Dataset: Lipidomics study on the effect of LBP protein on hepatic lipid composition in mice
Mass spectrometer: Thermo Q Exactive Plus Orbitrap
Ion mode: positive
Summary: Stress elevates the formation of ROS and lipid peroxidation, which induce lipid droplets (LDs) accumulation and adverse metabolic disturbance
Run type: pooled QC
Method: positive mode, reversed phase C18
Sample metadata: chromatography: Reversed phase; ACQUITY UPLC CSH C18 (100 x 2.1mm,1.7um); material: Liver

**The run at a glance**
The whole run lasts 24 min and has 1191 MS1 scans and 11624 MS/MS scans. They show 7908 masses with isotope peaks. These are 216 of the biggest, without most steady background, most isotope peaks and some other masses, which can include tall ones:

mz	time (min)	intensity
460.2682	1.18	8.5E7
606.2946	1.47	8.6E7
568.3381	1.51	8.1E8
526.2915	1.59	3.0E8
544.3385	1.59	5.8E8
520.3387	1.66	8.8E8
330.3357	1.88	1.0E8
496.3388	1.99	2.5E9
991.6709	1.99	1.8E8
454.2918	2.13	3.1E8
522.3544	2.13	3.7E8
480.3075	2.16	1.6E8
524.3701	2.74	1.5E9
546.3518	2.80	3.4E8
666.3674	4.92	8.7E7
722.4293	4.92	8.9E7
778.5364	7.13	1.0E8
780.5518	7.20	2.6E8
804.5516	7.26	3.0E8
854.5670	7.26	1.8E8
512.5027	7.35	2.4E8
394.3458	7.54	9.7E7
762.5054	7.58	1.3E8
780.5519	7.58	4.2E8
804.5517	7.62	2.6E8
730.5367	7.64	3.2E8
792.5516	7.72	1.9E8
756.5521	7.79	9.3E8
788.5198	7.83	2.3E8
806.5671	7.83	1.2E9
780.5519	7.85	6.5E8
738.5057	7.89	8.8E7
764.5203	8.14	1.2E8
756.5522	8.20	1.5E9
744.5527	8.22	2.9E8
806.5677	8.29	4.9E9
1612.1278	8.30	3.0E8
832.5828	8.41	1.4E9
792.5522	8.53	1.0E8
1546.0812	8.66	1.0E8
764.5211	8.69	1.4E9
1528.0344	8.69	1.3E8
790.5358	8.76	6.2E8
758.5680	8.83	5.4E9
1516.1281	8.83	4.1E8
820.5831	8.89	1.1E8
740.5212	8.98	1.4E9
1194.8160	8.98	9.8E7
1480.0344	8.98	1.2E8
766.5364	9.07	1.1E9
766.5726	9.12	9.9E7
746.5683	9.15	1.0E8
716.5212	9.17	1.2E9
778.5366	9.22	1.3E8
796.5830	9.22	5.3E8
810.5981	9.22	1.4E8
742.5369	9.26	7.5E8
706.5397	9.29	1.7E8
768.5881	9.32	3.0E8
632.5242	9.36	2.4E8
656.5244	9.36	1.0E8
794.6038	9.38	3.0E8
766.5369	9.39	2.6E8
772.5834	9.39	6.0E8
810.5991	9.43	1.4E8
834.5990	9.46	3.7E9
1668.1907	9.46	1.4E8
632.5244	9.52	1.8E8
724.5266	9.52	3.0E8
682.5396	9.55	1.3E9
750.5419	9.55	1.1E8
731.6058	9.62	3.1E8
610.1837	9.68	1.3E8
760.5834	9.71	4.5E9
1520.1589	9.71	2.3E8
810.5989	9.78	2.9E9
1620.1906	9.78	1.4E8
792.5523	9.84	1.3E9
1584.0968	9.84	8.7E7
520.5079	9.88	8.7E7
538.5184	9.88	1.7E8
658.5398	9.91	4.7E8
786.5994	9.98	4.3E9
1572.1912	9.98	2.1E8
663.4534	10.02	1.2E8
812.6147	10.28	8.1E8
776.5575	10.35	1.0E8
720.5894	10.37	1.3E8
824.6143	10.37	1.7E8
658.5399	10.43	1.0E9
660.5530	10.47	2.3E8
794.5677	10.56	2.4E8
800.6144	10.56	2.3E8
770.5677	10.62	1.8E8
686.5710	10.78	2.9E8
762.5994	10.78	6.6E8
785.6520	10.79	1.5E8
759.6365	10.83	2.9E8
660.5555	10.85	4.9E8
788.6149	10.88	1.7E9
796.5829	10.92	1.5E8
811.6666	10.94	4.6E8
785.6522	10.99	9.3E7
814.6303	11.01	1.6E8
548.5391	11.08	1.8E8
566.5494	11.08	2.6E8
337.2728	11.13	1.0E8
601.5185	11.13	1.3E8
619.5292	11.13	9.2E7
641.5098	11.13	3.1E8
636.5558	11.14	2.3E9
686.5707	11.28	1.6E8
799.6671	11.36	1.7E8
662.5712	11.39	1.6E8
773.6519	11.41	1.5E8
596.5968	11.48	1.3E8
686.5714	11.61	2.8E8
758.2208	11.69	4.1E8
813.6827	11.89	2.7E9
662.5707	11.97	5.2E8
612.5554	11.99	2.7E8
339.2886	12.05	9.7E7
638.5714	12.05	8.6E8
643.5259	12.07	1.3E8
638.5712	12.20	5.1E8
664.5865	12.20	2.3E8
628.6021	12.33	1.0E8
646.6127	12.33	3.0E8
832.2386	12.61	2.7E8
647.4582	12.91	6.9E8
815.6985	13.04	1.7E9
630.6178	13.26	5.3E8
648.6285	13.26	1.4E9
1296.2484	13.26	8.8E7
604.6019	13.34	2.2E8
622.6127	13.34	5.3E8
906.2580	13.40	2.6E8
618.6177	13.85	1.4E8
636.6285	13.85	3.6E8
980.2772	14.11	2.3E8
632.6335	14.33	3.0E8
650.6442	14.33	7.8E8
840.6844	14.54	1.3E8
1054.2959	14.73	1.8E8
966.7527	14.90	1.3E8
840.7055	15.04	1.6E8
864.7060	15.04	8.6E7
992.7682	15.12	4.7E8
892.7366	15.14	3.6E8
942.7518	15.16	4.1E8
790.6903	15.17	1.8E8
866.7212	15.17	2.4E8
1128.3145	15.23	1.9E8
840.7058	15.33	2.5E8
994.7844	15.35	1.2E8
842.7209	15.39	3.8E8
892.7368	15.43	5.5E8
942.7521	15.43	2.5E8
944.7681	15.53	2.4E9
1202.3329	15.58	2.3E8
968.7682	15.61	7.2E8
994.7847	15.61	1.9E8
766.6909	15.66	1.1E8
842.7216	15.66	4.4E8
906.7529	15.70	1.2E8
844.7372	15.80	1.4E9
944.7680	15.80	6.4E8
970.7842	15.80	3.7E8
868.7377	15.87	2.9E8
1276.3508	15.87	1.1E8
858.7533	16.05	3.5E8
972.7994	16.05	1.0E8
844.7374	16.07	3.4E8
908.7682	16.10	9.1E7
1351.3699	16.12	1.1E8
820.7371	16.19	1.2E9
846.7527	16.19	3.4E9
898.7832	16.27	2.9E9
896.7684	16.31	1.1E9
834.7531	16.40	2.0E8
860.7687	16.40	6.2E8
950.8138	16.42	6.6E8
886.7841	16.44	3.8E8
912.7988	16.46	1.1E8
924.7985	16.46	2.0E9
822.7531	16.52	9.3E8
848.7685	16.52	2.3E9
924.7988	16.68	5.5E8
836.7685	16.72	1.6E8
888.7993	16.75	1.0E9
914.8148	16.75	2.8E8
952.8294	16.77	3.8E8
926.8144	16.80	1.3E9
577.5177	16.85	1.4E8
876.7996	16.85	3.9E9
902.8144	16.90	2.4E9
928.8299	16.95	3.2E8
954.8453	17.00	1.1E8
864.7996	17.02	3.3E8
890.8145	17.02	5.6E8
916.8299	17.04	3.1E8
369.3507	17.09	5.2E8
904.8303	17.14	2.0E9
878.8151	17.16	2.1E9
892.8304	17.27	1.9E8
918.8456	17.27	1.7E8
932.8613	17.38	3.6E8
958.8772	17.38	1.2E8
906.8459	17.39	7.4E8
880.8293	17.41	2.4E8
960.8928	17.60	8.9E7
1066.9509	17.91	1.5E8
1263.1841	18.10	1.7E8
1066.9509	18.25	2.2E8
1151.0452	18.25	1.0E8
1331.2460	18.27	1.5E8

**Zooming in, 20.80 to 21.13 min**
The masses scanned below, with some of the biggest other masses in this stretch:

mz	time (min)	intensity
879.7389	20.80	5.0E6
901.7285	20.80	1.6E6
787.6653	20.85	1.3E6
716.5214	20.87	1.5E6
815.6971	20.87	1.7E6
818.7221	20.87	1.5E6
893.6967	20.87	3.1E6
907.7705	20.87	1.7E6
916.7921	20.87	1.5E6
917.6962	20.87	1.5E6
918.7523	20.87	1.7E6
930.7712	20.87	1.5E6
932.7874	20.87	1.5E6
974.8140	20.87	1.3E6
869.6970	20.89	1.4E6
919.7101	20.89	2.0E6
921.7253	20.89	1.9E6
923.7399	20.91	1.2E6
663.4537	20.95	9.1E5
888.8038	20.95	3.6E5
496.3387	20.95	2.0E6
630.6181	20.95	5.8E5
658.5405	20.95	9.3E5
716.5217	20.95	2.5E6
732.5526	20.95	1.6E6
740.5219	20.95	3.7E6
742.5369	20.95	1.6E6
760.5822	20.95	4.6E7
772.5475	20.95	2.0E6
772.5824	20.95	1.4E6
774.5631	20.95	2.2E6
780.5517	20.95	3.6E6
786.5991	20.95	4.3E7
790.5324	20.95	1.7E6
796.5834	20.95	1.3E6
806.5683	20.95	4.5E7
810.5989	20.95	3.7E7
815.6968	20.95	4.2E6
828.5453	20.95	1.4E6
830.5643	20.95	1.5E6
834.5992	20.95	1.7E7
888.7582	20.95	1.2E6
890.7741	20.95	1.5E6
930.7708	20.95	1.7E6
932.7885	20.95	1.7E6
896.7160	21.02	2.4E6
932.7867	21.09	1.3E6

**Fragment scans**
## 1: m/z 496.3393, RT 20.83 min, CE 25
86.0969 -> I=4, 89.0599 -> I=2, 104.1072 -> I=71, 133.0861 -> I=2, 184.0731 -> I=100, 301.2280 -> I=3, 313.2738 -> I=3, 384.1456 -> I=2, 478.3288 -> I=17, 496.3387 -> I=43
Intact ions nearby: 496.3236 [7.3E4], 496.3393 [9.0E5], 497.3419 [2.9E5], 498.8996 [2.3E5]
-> lysophosphatidylcholine; LPC 16:0; C24H50NO7P; [M+H]+. Branching and the place of the chain on the backbone are not determined.
Peak assignments: 496.3387: C24H51NO7P+ precursor | 478.3288: C24H49NO6P+ loss of H2O | 184.0731: C5H15NO4P+ | 104.1072: C5H14NO+ | 86.0969: C5H12N+

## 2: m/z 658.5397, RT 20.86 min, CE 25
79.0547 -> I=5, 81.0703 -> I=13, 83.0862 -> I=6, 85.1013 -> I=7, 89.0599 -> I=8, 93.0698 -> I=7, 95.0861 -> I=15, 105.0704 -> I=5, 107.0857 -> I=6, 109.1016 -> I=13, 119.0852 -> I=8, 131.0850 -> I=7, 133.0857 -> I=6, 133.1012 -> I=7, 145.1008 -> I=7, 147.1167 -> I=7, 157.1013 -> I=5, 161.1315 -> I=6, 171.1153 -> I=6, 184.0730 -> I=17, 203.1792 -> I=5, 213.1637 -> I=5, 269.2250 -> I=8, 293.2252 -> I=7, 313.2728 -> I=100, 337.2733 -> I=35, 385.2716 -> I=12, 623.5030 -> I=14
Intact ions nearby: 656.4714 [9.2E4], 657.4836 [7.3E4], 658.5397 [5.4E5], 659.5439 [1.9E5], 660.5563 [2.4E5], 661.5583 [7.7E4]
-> Ion formula C41H72NO5+; adduct and structure open.

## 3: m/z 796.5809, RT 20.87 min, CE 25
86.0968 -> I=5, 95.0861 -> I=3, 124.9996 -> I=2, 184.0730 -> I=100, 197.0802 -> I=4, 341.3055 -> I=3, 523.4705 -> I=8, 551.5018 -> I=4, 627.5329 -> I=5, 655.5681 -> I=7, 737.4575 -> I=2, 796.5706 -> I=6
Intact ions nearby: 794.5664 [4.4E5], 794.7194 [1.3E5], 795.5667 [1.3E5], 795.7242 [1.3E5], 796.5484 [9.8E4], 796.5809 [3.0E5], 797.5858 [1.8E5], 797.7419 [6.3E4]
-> Ion formula C45H83NO8P+; adduct and structure open. (p = 1.00).
Peak assignments: 655.5681: C43H75O4+ | 184.0730: C5H15NO4P+ | 86.0968: C5H12N+

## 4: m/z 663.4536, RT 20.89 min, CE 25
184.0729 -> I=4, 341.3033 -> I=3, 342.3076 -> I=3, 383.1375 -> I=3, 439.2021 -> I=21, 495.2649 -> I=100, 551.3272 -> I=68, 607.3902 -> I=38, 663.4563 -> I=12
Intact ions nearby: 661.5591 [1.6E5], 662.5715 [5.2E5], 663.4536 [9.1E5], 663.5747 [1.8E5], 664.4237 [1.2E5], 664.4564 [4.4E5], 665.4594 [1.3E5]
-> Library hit: Tris(2,4-di-tert-butylphenyl)phosphate; C42H63O4P; [M+H]+; CC(C)(C)c1ccc(OP(=O)(Oc2ccc(C(C)(C)C)cc2C(C)(C)C)Oc2ccc(C(C)(C)C)cc2C(C)(C)C)c(C(C)(C)C)c1.
Peak assignments: 663.4563: C42H64O4P+ precursor | 607.3902: C38H56O4P+ loss of C4H8 | 551.3272: C34H48O4P+ | 495.2649: C30H40O4P+

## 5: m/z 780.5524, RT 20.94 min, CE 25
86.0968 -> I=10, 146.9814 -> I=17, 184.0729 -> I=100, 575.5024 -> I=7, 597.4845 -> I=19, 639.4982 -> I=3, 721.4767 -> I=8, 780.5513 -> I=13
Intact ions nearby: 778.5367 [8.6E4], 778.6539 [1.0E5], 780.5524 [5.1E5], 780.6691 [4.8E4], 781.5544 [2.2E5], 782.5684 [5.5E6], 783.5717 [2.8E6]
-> Best ion formula, uncertain: C42H80NNaO8P+. (p = 0.62). Likely class: Glycerophospholipids.
Peak assignments: 780.5513: C42H80NNaO8P+ precursor | 721.4767: C39H71NaO8P+ loss of C3H9N | 146.9814: C2H5NaO4P+ | 86.0968: C5H12N+

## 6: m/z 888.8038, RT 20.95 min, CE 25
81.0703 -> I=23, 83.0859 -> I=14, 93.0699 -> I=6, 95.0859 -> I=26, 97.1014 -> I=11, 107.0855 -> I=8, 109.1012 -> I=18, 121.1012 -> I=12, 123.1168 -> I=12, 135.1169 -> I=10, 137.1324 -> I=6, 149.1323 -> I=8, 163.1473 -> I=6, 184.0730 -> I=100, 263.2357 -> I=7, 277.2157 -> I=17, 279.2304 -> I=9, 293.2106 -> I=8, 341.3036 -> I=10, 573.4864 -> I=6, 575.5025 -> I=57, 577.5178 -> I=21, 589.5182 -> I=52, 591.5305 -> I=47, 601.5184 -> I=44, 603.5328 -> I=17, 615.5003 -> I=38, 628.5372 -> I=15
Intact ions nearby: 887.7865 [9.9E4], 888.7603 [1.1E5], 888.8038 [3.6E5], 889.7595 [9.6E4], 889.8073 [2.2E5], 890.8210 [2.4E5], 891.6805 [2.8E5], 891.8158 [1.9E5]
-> Level 3: TG 53:3 | C56H102O6 | [M+NH4]+.
Peak assignments: 601.5184: C39H69O4+ | 589.5182: C38H69O4+ | 577.5178: C37H69O4+ | 575.5025: C37H67O4+ | 293.2106: C18H29O3+ | 277.2157: C18H29O2+ | 149.1323: C11H17+ | 137.1324: C10H17+ | 135.1169: C10H15+ | 123.1168: C9H15+ | 121.1012: C9H13+ | 109.1012: C8H13+ | 107.0855: C8H11+ | 97.1014: C7H13+ | 95.0859: C7H11+ | 93.0699: C7H9+ | 83.0859: C6H11+ | 81.0703: C6H9+

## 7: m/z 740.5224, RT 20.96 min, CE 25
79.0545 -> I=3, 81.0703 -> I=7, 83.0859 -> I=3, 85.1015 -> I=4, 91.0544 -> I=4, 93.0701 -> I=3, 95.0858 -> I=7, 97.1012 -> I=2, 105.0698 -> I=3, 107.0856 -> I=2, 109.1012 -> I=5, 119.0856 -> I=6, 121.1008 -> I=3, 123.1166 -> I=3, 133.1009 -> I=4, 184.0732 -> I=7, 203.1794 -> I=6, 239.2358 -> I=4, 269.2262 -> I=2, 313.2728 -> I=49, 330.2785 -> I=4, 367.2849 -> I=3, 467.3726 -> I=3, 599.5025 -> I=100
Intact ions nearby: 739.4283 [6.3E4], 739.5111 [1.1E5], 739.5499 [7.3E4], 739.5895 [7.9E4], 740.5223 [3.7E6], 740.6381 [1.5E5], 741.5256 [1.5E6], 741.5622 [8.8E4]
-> Ion formula C41H75NO8P+; adduct and structure open. (p = 1.00). Likely class: Glycerophospholipids.
Peak assignments: 599.5025: C39H67O4+ | 203.1794: C15H23+ | 184.0732: C5H15NO4P+ | 119.0856: C9H11+ | 109.1012: C8H13+ | 95.0858: C7H11+ | 85.1015: C6H13+ | 81.0703: C6H9+

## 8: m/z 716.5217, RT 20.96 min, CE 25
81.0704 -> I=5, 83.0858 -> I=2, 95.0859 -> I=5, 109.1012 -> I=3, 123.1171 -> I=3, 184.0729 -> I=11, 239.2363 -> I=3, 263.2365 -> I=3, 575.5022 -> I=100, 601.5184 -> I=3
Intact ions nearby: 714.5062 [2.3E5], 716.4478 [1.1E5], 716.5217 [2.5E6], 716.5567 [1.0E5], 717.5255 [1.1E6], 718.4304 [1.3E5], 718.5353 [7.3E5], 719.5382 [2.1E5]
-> Ion formula C39H75NO8P+; adduct and structure open. (p = 1.00). Likely class: Glycerophospholipids.
Peak assignments: 575.5022: C37H67O4+ | 184.0729: C5H15NO4P+ | 95.0859: C7H11+ | 81.0704: C6H9+

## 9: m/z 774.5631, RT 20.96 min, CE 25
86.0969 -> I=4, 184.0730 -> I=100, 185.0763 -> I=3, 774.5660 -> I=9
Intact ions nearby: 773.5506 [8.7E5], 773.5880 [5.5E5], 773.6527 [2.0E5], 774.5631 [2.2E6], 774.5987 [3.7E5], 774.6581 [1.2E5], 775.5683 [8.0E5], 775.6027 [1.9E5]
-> Ion C42H81NO9P+, likely [M+H]+ of C42H80NO9P; structure open. (p = 0.85). Likely class: Glycerophospholipids.
Peak assignments: 774.5660: C42H81NO9P+ precursor | 184.0730: C5H15NO4P+

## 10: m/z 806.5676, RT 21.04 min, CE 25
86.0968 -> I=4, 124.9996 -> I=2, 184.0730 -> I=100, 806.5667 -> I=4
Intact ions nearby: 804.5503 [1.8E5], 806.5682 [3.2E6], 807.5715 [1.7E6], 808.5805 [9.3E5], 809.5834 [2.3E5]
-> [M+H]+ of PC 38:6, C46H80NO8P. (p = 0.96).
Peak assignments: 806.5667: C46H81NO8P+ precursor | 184.0730: C5H15NO4P+ | 86.0968: C5H12N+

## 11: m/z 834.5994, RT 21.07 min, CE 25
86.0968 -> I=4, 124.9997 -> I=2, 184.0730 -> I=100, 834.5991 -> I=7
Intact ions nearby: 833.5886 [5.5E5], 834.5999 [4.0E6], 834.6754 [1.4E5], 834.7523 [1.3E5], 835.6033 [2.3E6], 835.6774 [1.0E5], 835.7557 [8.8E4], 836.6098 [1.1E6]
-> Ion C48H85NO8P+, likely [M+H]+ of C48H84NO8P; structure open. (p = 1.00). Likely class: Glycerophospholipids.
Peak assignments: 834.5991: C48H85NO8P+ precursor | 184.0730: C5H15NO4P+

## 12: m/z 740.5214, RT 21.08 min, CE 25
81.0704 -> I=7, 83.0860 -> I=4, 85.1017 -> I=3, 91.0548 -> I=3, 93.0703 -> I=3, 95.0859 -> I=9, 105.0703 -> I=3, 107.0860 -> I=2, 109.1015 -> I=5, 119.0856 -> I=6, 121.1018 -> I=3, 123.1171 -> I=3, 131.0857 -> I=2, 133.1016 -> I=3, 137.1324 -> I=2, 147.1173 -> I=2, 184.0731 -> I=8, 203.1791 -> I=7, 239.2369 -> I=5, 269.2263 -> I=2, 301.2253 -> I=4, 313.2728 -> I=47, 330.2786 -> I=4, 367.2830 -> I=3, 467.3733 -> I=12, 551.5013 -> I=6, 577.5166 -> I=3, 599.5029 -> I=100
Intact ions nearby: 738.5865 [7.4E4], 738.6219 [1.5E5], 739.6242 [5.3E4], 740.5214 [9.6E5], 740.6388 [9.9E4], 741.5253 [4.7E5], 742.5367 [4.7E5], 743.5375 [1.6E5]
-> Ion formula C41H75NO8P+; adduct and structure open. (p = 1.00). Likely class: Glycerophospholipids.
Peak assignments: 599.5029: C39H67O4+ | 467.3733: C28H51O5+ | 239.2369: C16H31O+ | 203.1791: C15H23+ | 184.0731: C5H15NO4P+ | 119.0856: C9H11+ | 109.1015: C8H13+ | 95.0859: C7H11+ | 83.0860: C6H11+ | 81.0704: C6H9+

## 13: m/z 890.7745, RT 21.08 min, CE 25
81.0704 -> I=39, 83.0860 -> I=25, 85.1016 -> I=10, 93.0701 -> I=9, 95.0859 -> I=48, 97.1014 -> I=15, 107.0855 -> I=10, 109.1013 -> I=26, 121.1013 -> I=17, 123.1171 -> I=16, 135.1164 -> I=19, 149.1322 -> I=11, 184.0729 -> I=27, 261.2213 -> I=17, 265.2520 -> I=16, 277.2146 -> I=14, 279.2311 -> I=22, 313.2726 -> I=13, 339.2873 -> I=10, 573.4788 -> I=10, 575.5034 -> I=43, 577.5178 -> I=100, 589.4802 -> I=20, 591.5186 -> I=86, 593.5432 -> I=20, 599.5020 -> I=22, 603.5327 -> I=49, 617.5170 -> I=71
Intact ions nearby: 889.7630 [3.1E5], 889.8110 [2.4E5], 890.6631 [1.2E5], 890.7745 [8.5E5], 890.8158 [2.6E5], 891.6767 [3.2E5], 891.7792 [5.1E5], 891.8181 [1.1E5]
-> The ion is best explained as C55H104NO7+.
Peak assignments: 617.5170: C39H69O5+ | 591.5186: C34H71O7+ | 577.5178: C37H69O4+ | 575.5034: C37H67O4+ | 265.2520: C18H33O+ | 261.2213: C18H29O+ | 149.1322: C11H17+ | 135.1164: C10H15+ | 123.1171: C9H15+ | 121.1013: C9H13+ | 109.1013: C8H13+ | 107.0855: C8H11+ | 97.1014: C7H13+ | 95.0859: C7H11+ | 93.0701: C7H9+ | 85.1016: C6H13+ | 83.0860: C6H11+ | 81.0704: C6H9+

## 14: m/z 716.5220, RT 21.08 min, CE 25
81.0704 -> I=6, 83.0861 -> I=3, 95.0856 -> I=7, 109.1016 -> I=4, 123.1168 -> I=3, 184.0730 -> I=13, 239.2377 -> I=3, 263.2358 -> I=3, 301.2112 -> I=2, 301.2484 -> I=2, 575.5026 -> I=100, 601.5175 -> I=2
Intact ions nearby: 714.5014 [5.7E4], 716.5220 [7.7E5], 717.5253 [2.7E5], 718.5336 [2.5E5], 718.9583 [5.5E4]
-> Ion formula C39H75NO8P+; adduct and structure open. (p = 1.00). Likely class: Glycerophospholipids.
Peak assignments: 575.5026: C37H67O4+ | 184.0730: C5H15NO4P+ | 95.0856: C7H11+ | 81.0704: C6H9+

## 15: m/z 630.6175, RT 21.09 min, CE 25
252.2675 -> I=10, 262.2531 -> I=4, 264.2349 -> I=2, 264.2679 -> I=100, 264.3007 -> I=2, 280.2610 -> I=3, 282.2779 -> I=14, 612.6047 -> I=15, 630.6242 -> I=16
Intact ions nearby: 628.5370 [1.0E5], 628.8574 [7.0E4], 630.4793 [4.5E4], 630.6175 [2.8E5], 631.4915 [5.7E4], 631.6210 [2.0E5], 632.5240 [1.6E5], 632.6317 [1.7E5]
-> Level 3: Cer 18:1;O2/24:1 | C42H81NO3 | [M+H-H2O]+.

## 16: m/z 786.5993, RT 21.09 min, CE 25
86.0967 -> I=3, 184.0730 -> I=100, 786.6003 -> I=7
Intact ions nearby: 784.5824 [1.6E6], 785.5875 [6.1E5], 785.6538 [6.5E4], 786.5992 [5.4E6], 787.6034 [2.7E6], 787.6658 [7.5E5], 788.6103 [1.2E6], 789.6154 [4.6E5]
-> Ion formula C44H85NO8P+; adduct and structure open. (p = 1.00). Likely class: Glycerophospholipids.
Peak assignments: 786.6003: C44H85NO8P+ precursor | 184.0730: C5H15NO4P+

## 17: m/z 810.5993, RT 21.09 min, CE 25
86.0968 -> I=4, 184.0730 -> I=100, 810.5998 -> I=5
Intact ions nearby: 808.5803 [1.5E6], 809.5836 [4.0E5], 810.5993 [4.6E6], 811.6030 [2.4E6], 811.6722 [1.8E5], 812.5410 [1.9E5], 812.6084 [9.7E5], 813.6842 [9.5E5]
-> Ion C46H85NO8P+, likely [M+H]+ of C46H84NO8P; structure open. (p = 1.00). Likely class: Glycerophospholipids.
Peak assignments: 810.5998: C46H85NO8P+ precursor | 184.0730: C5H15NO4P+ | 86.0968: C5H12N+

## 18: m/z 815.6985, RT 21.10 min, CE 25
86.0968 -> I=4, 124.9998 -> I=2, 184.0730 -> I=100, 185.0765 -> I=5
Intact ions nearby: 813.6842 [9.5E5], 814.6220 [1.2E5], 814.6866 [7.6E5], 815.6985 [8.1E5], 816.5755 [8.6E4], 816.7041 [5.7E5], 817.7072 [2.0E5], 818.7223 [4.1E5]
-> Level 3: SM 42:1;O2 | C47H95N2O6P | [M+H]+.
Peak assignments: 184.0730: C5H15NO4P+

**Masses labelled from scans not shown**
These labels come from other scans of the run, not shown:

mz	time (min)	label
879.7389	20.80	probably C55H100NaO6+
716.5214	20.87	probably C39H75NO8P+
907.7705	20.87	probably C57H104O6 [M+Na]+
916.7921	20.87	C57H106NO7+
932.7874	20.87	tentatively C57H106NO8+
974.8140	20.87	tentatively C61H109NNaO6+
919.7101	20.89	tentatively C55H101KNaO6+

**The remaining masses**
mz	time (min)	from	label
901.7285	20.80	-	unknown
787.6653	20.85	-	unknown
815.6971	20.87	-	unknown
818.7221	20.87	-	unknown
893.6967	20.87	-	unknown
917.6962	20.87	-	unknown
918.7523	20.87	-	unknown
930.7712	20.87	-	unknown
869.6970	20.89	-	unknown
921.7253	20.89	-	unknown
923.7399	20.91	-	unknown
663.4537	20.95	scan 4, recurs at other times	putatively Tris(2,4-di-tert-butylphenyl)phosphate, C42H63O4P [M+H]+, usually a lab contaminant (perhaps background, or a peak's tail)
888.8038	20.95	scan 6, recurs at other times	TG 53:3, C56H102O6 [M+NH4]+ (perhaps background, or a peak's tail)
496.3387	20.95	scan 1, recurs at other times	LPC 16:0, C24H50NO7P [M+H]+ (perhaps background, or a peak's tail)
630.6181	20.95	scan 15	Cer 18:1;O2/24:1, C42H81NO3 [M+H-H2O]+
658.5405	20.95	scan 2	probably C41H72NO5+
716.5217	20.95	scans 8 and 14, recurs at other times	C39H75NO8P+ (perhaps background, or a peak's tail)
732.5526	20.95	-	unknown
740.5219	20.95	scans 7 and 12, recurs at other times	C41H75NO8P+ (perhaps background, or a peak's tail)
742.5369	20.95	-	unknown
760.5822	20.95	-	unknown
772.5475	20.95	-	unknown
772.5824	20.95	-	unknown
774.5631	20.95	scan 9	probably C42H80NO9P [M+H]+
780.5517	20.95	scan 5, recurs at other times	tentatively C42H80NNaO8P+ (perhaps background, or a peak's tail)
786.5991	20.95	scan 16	C44H85NO8P+
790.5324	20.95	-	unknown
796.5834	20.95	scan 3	C45H83NO8P+
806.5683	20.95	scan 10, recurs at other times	PC 38:6, C46H80NO8P [M+H]+ (perhaps background, or a peak's tail)
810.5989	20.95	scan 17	probably C46H84NO8P [M+H]+
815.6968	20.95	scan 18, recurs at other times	SM 42:1;O2, C47H95N2O6P [M+H]+ (perhaps background, or a peak's tail)
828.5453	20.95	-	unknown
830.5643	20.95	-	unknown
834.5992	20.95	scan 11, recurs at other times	probably C48H84NO8P [M+H]+ (perhaps background, or a peak's tail)
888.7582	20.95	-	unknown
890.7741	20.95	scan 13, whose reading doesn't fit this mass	unknown
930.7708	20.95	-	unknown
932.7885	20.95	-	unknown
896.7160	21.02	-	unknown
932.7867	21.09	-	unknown